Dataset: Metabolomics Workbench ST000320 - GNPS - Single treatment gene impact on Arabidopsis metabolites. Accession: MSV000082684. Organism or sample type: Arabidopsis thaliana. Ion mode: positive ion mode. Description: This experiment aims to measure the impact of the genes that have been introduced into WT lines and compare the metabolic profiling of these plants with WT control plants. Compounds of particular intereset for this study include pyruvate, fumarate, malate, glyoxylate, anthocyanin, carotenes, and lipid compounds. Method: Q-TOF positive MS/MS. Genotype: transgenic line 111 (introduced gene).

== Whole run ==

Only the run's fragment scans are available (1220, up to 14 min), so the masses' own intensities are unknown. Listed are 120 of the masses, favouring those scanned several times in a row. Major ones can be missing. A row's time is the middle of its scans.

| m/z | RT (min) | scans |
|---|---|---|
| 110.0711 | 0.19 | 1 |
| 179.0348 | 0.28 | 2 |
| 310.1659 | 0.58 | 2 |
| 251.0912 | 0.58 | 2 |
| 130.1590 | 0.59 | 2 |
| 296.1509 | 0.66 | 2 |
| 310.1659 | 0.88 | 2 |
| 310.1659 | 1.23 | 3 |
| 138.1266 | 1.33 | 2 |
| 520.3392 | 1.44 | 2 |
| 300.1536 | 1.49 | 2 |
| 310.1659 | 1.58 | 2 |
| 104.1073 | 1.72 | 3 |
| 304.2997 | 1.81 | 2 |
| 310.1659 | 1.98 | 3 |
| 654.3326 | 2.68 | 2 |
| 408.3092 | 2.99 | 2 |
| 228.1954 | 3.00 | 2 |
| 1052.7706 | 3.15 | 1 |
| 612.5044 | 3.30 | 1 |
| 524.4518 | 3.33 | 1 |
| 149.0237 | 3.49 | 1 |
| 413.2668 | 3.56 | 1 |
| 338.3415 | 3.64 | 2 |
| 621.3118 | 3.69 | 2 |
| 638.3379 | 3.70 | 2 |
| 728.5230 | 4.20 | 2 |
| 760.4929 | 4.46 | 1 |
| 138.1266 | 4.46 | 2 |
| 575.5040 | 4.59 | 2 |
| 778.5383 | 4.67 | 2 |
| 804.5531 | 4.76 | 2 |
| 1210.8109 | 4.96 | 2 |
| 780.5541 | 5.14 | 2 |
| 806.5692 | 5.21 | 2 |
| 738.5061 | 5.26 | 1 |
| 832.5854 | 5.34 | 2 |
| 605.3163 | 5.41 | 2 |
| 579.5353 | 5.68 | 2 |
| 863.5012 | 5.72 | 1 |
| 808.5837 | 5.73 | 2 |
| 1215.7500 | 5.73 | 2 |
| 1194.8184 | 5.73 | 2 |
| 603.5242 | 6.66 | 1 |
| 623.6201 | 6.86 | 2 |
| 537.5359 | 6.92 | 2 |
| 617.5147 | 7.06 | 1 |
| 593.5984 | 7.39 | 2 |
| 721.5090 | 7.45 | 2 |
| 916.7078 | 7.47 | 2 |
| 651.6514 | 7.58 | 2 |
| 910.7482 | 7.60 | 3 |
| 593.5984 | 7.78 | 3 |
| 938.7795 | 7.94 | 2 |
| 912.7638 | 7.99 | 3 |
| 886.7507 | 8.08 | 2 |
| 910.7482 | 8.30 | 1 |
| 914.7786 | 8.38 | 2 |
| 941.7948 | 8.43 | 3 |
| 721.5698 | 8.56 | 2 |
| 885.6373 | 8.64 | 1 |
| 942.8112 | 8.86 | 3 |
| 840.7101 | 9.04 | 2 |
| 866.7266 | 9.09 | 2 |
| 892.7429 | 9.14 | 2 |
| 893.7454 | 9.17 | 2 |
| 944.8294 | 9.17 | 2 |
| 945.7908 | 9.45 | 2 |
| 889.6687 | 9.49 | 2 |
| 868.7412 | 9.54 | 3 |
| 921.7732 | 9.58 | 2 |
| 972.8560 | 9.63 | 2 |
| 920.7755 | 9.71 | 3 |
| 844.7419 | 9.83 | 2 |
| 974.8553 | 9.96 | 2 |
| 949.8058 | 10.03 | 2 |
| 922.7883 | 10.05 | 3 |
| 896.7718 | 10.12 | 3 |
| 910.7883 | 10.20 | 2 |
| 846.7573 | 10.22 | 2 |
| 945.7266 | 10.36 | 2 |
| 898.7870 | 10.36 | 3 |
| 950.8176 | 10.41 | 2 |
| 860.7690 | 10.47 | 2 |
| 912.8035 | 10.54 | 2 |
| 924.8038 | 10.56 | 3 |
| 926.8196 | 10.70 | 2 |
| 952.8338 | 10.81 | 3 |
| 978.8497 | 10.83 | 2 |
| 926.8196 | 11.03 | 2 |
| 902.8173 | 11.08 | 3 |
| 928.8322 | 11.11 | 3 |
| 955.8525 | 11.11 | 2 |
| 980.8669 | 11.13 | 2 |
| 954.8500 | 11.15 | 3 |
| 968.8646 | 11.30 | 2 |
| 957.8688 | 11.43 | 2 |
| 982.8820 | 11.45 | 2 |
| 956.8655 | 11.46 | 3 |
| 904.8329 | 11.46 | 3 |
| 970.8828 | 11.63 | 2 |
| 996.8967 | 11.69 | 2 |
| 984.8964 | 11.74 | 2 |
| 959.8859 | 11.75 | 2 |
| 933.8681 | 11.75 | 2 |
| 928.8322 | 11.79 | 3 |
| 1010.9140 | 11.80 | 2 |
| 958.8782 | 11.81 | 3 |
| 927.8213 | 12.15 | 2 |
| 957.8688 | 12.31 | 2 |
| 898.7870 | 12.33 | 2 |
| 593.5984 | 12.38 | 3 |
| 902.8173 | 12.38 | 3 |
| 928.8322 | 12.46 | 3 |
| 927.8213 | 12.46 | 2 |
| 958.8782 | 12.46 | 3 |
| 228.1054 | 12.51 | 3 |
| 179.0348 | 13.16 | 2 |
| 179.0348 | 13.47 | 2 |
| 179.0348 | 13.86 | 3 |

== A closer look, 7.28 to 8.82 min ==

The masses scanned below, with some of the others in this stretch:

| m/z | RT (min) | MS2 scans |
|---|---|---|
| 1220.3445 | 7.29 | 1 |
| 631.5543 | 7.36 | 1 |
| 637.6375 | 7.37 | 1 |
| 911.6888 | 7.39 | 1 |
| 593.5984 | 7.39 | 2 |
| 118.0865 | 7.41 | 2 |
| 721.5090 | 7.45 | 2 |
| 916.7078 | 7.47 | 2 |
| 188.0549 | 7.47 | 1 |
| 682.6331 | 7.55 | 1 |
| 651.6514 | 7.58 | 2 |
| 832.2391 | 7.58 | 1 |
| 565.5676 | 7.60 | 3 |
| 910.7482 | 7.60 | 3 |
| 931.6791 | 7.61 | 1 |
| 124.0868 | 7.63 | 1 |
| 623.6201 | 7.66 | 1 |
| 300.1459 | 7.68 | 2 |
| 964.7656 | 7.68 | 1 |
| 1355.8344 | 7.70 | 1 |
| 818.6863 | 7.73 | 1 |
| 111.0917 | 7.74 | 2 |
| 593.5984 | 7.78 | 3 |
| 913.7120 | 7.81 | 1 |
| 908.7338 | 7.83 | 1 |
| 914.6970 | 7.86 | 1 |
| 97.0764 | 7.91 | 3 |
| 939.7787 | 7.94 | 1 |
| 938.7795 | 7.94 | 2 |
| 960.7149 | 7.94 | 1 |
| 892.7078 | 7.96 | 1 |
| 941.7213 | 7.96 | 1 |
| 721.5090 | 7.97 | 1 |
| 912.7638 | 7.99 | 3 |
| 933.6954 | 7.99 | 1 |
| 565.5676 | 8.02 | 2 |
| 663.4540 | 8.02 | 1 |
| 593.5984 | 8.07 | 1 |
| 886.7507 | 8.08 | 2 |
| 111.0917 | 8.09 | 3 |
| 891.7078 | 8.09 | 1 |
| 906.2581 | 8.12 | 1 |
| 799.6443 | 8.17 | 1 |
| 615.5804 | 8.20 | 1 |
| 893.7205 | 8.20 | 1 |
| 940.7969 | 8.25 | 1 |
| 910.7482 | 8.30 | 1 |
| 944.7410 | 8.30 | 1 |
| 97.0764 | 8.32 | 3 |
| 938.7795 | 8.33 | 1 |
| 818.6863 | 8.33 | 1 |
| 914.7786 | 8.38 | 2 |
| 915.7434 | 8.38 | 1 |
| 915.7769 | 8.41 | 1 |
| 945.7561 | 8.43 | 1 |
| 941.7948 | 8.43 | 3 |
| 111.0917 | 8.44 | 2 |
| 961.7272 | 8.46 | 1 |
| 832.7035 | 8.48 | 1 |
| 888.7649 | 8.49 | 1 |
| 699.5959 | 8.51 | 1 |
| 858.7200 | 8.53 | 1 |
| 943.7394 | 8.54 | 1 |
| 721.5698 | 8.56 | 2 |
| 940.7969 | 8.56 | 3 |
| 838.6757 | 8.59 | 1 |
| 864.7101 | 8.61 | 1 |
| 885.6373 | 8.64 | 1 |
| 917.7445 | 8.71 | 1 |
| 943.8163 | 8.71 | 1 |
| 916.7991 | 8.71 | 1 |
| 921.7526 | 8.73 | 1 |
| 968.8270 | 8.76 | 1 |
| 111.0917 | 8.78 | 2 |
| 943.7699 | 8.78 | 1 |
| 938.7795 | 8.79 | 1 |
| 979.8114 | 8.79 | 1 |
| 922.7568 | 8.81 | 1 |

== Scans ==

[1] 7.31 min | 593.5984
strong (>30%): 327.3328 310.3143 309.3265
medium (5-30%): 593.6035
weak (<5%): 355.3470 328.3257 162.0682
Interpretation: Composition C38H77N2O2+; not identified further. A better scan would help confirm this. Some main peaks are unassigned, so the spectrum may be mixed.

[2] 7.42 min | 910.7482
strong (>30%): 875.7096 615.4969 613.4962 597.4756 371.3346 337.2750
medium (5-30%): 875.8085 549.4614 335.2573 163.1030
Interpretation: Neutral losses: H2O + NH3 to 875.7096.

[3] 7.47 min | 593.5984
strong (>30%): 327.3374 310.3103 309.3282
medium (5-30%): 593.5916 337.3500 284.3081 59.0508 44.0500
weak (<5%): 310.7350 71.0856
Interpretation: Ion C38H77N2O2+, likely [M+H]+ of C38H76N2O2; structure open. Confidence 0.95. Likely class: Fatty Acyls.
Ranked candidates for C38H76N2O2 [M+H]+:
CCCCCCCCCCCCCCCCCC(=O)NCCNC(=O)CCCCCCCCCCCCCCCCC, p=63%
something else, p=37%

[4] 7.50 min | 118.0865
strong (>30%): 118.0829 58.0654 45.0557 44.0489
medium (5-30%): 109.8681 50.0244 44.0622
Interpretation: Neutral losses: C2H4O2 to 58.0654, C5H8 to 50.0244. Fragments with one fitting formula: 58.0654 C3H8N+, 44.0489 C2H6N+.

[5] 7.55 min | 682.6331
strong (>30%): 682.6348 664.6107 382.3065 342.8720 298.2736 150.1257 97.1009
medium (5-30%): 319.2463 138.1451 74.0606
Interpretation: Fragments with one fitting formula: 97.1009 C7H13+, 74.0606 C3H8NO+.

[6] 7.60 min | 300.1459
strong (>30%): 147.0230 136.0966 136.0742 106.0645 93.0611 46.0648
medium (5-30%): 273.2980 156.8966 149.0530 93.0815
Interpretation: Tentative formulas, best first: C14H22NO6+, score 0.28. Fragments with one fitting formula: 136.0966 C5H14NO3+, 106.0645 C7H8N+, 46.0648 C2H8N+.

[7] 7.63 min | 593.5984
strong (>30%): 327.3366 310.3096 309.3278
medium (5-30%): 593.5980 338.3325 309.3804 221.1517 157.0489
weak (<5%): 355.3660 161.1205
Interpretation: [M+H]+ of C38H76N2O2; a weak lead is CCCCCCCCCCCCCCCCCC(=O)NCCNC(=O)CCCCCCCCCCCCCCCCC or something close to it. Confidence 0.51. Likely class: Fatty Acyls.

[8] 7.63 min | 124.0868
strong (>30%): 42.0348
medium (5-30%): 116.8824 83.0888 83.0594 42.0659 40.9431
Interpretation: Tentative formulas, best first: C6H10N3+, score 0.16. Fragments with one fitting formula: 42.0348 C2H4N+.

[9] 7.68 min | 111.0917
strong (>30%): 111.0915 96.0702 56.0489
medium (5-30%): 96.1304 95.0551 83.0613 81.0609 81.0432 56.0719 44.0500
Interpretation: Composition C6H11N2+; not identified further. Confidence 1.00. Likely class: Azoles.

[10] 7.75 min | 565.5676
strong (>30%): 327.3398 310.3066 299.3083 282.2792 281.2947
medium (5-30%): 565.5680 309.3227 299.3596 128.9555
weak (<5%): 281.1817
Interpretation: Best ion formula, uncertain: C36H73N2O2+. A better scan would help confirm this.

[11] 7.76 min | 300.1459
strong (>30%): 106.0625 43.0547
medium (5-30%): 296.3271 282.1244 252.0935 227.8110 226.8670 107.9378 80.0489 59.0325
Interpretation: Tentative formulas, best first: C14H22NO6+, score 0.14. Fragments with one fitting formula: 80.0489 C5H6N+, 43.0547 C3H7+.

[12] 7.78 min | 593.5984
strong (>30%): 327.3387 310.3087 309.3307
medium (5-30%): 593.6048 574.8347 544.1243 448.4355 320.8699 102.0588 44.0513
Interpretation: Best ion formula, uncertain: C38H77N2O2+. A better scan would help confirm this.

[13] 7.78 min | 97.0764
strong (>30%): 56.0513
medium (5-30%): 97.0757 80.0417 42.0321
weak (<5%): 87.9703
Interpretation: Best ion formula, uncertain: C5H9N2+. Some main peaks are unassigned, so the spectrum may be mixed.

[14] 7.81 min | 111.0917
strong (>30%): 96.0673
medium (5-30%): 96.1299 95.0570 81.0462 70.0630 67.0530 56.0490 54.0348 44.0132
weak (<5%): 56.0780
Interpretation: Composition C6H11N2+; not identified further.

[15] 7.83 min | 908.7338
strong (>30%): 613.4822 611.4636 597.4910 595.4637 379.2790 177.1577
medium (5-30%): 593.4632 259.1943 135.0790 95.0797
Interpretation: Best ion formula, uncertain: C57H98NO7+.

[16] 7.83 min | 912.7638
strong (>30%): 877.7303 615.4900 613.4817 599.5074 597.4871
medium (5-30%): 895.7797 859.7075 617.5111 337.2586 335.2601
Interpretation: Best ion formula, uncertain: C57H102NO7+. A better scan would help confirm this. Confidence 0.64.

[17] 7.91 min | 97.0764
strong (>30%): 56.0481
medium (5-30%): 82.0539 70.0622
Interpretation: Best ion formula, uncertain: C5H9N2+. A better scan would help confirm this.

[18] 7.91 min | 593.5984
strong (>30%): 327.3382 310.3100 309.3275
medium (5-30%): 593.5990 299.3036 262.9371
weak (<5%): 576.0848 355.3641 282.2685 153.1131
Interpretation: Best ion formula, uncertain: C38H77N2O2+. The call may need more than this one scan. Confidence 0.77.
Ranked candidates for C38H76N2O2 [M+H]+:
CCCCCCCCCCCCCCCCCC(=O)NCCNC(=O)CCCCCCCCCCCCCCCCC, p=47%
something else, p=53%

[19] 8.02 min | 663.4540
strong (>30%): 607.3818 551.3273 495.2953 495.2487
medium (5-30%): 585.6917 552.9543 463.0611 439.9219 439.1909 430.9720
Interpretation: Best ion formula, uncertain: C42H64O4P+. Some main peaks are unassigned, so the spectrum may be mixed.

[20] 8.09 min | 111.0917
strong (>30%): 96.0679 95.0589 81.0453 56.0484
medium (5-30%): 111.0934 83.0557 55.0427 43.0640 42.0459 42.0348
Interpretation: Composition C6H11N2+; not identified further. Confidence 1.00. Likely class: Azoles.

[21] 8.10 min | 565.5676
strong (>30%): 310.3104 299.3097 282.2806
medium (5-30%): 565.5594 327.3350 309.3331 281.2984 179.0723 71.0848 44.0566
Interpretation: Ion C36H73N2O2+, likely [M+H]+ of C36H72N2O2; structure open. A better scan would help confirm this. Confidence 0.75.
Ranked candidates for C36H72N2O2 [M+H]+:
N-[2-(hexadecanoylamino)ethyl]octadecanamide, CCCCCCCCCCCCCCCCCC(=O)NCCNC(=O)CCCCCCCCCCCCCCC, p=32%
N-[4-(hexadecanoylamino)butyl]hexadecanamide, CCCCCCCCCCCCCCCC(=O)NCCCCNC(=O)CCCCCCCCCCCCCCC, p=17%
something else, p=51%

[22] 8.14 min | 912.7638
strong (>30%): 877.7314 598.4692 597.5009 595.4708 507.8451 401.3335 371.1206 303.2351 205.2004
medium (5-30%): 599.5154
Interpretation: Best ion formula, uncertain: C57H102NO7+. A better scan would help confirm this.

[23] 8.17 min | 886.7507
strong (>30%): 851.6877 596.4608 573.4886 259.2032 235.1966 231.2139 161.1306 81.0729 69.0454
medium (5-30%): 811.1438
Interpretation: Best ion formula, uncertain: C55H100NO7+. Some main peaks are unassigned, so the spectrum may be mixed.

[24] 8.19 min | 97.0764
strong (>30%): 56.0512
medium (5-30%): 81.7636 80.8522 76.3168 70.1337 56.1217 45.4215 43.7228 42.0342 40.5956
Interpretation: Best ion formula, uncertain: C5H9N2+. A better scan would help confirm this. Some main peaks are unassigned, so the spectrum may be mixed.

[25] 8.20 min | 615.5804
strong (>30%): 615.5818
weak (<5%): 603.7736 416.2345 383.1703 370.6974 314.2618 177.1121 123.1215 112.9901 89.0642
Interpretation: Best ion formula, uncertain: C38H76N2NaO2+. This ion alone may not settle the call.

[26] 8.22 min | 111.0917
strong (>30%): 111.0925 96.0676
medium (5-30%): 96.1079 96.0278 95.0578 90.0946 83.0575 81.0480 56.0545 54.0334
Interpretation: Composition C6H11N2+; not identified further. Confidence 1.00. Likely class: Azoles.

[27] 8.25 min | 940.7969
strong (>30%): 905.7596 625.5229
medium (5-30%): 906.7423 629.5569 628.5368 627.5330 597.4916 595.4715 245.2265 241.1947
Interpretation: Best ion formula, uncertain: C59H106NO7+. Confidence 0.56.
Ranked candidates for C59H102O7 [M+NH4]+:
CCCCCC=CCC=CCCCCCCCC(=O)OCC(CO)(COC(=O)CCCCCCCC=CCC=CCCCCC)COC(=O)CCCCCCCC=CCC=CCCCCC, p=15%
something else, p=85%

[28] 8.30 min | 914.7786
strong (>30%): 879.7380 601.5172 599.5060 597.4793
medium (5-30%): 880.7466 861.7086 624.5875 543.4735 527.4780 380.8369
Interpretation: Best ion formula, uncertain: C57H104NO7+.

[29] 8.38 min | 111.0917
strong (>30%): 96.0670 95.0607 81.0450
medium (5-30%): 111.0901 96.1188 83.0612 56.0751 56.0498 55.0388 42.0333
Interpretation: Composition C6H11N2+; not identified further.

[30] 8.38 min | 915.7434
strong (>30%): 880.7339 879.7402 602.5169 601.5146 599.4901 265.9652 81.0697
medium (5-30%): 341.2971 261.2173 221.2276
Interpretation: Fragments with one fitting formula: 81.0697 C6H9+.

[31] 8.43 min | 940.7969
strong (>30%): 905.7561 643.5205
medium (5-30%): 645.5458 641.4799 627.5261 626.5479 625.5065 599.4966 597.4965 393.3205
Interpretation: Best ion formula, uncertain: C59H106NO7+. Confidence 0.55.

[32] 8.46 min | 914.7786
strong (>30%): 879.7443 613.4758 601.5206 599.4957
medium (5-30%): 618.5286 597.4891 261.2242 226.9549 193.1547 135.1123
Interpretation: Neutral losses: H2O + NH3 to 879.7443. Fragments with one fitting formula: 135.1123 C5H15N2O2+.

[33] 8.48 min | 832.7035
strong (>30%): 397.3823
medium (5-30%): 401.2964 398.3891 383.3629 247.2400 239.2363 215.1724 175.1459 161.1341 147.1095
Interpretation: [M+NH4]+ of C51H90O7; probably Sitoindoside I, CCCCCCCCCCCCCCCC(=O)OCC1OC(OC2CCC3(C)C(=CCC4C3CCC3(C)C(C(C)CCC(CC)C(C)C)CCC43)C2)C(O)C(O)C1O or a near isomer. Confidence 0.74. Likely class: Steroids and steroid derivatives.
Ranked candidates for C51H90O7 [M+NH4]+:
Sitoindoside I, CCCCCCCCCCCCCCCC(=O)OCC1OC(OC2CCC3(C)C(=CCC4C3CCC3(C)C(C(C)CCC(CC)C(C)C)CCC43)C2)C(O)C(O)C1O, p=45%
CCCCCCCCCCCCCCCC(=O)OCC1OC(O)C(O)C(OC2CCC3(C)C(=CCC4C3CCC3(C)C(C(C)CCC(CC)C(C)C)CCC43)C2)C1O, p=3%
something else, p=52%

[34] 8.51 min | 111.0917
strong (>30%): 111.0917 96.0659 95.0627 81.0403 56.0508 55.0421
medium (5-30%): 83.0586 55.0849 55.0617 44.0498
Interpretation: Composition C6H11N2+; not identified further. A better scan would help confirm this.

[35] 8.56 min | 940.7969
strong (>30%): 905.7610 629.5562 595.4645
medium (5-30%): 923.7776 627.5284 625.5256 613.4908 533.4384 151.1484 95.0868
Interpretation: Best ion formula, uncertain: C59H106NO7+. A better scan would help confirm this. Confidence 0.74.

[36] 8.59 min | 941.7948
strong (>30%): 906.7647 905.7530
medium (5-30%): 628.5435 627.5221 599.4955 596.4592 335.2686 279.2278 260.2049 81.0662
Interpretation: Best ion formula, uncertain: C59H106NO7+. The selected precursor is its M+1 isotope peak. Confidence 0.52.

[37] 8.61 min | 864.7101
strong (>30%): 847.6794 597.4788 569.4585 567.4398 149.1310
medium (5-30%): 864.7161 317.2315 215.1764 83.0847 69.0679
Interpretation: Composition C55H94NO6+; not identified further. Confidence 0.99. Likely class: Glycerolipids.

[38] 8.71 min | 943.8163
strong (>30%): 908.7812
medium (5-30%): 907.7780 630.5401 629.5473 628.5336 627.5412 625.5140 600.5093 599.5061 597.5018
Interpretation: Neutral losses: H2O + NH3 to 908.7812.

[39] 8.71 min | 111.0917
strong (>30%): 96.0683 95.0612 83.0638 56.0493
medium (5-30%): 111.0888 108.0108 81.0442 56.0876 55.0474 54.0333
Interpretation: Composition C6H11N2+; not identified further. Confidence 1.00. Likely class: Azoles.

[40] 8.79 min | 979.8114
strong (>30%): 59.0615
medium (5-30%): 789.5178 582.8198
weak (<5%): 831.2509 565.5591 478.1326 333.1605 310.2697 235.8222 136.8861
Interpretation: Composition C61H107N2O7+; not identified further. This ion alone may not settle the call. Confidence 0.93.

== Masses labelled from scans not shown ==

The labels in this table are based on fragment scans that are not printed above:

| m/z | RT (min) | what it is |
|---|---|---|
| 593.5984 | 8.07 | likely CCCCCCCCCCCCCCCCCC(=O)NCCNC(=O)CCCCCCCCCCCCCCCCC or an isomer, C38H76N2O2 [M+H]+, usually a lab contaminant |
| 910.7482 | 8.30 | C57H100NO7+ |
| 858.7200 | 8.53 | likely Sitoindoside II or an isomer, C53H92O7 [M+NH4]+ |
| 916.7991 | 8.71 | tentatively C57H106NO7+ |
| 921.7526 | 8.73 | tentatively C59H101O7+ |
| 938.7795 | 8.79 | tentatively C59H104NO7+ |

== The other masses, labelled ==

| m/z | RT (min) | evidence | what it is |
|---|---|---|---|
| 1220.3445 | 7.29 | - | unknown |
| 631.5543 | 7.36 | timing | probably [M+K]+ of the molecule that gives 593.5984 (C38H76N2O2) |
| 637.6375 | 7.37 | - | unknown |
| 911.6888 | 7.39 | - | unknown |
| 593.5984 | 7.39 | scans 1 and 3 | probably C38H76N2O2 [M+H]+ |
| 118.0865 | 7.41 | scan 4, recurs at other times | unknown (perhaps background, or a peak's tail) |
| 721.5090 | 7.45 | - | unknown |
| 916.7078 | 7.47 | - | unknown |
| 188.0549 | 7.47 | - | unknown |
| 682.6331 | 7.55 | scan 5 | unknown |
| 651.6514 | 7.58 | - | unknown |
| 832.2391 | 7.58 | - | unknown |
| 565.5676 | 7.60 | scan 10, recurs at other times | tentatively C36H73N2O2+ (perhaps background, or a peak's tail) |
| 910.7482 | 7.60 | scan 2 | unknown |
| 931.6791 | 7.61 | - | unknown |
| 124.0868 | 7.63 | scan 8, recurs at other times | unknown (perhaps background, or a peak's tail) |
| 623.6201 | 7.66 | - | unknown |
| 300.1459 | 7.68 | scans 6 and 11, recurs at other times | unknown (perhaps background, or a peak's tail) |
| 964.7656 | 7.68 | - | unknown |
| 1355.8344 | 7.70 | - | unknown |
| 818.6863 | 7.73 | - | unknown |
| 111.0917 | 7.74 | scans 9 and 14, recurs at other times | C6H11N2+ (perhaps background, or a peak's tail) |
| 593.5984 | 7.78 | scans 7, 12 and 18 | tentatively CCCCCCCCCCCCCCCCCC(=O)NCCNC(=O)CCCCCCCCCCCCCCCCC or an isomer, C38H76N2O2 [M+H]+, usually a lab contaminant |
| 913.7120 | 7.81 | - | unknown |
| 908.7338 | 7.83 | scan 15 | tentatively C57H98NO7+ |
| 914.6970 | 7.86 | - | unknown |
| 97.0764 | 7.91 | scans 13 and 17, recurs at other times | tentatively C5H9N2+ (the spectrum may be mixed) (perhaps background, or a peak's tail) |
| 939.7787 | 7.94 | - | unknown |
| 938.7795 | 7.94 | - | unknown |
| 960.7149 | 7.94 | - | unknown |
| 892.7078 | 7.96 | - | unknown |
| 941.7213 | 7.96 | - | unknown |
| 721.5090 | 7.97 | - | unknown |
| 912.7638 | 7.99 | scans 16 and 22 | tentatively C57H102NO7+ |
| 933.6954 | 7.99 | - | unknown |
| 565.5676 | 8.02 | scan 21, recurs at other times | probably C36H72N2O2 [M+H]+ (perhaps background, or a peak's tail) |
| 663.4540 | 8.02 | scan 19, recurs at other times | tentatively C42H64O4P+ (the spectrum may be mixed) (perhaps background, or a peak's tail) |
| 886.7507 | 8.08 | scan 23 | tentatively C55H100NO7+ (the spectrum may be mixed) |
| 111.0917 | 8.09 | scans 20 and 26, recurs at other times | C6H11N2+ (perhaps background, or a peak's tail) |
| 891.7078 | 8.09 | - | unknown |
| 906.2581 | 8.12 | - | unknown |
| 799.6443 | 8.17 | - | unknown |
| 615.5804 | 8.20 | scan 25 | tentatively C38H76N2NaO2+ |
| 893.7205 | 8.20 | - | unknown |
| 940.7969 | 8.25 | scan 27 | tentatively C59H106NO7+ |
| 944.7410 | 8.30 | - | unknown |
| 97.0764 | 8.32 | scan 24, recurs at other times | tentatively C5H9N2+ (the spectrum may be mixed) (perhaps background, or a peak's tail) |
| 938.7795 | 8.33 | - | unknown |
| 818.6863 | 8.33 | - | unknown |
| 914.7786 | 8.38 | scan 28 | tentatively C57H104NO7+ |
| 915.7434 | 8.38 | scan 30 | unknown |
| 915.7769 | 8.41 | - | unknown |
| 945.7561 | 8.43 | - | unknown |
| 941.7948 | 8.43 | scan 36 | perhaps an isotope peak of C59H106NO7+ |
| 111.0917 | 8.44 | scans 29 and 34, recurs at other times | probably C6H11N2+ (perhaps background, or a peak's tail) |
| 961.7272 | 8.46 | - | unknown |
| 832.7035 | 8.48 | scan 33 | likely Sitoindoside I or an isomer, C51H90O7 [M+NH4]+ |
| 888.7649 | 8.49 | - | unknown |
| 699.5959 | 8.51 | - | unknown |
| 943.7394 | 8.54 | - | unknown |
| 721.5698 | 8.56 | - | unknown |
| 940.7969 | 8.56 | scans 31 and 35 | tentatively C59H106NO7+ |
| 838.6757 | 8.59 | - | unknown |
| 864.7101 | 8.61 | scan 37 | C55H94NO6+ |
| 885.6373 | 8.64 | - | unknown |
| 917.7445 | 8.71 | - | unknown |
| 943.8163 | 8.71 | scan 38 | unknown |
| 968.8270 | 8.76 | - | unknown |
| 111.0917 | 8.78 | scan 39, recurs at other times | C6H11N2+ (perhaps background, or a peak's tail) |
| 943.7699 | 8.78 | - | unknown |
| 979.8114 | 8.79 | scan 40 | probably C61H107N2O7+ |
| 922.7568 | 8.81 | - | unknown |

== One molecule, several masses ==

- At 7.39 min, 2 masses probably come from one molecule, C38H76N2O2: 593.5984 [M+H]+ and 631.5543 [M+K]+.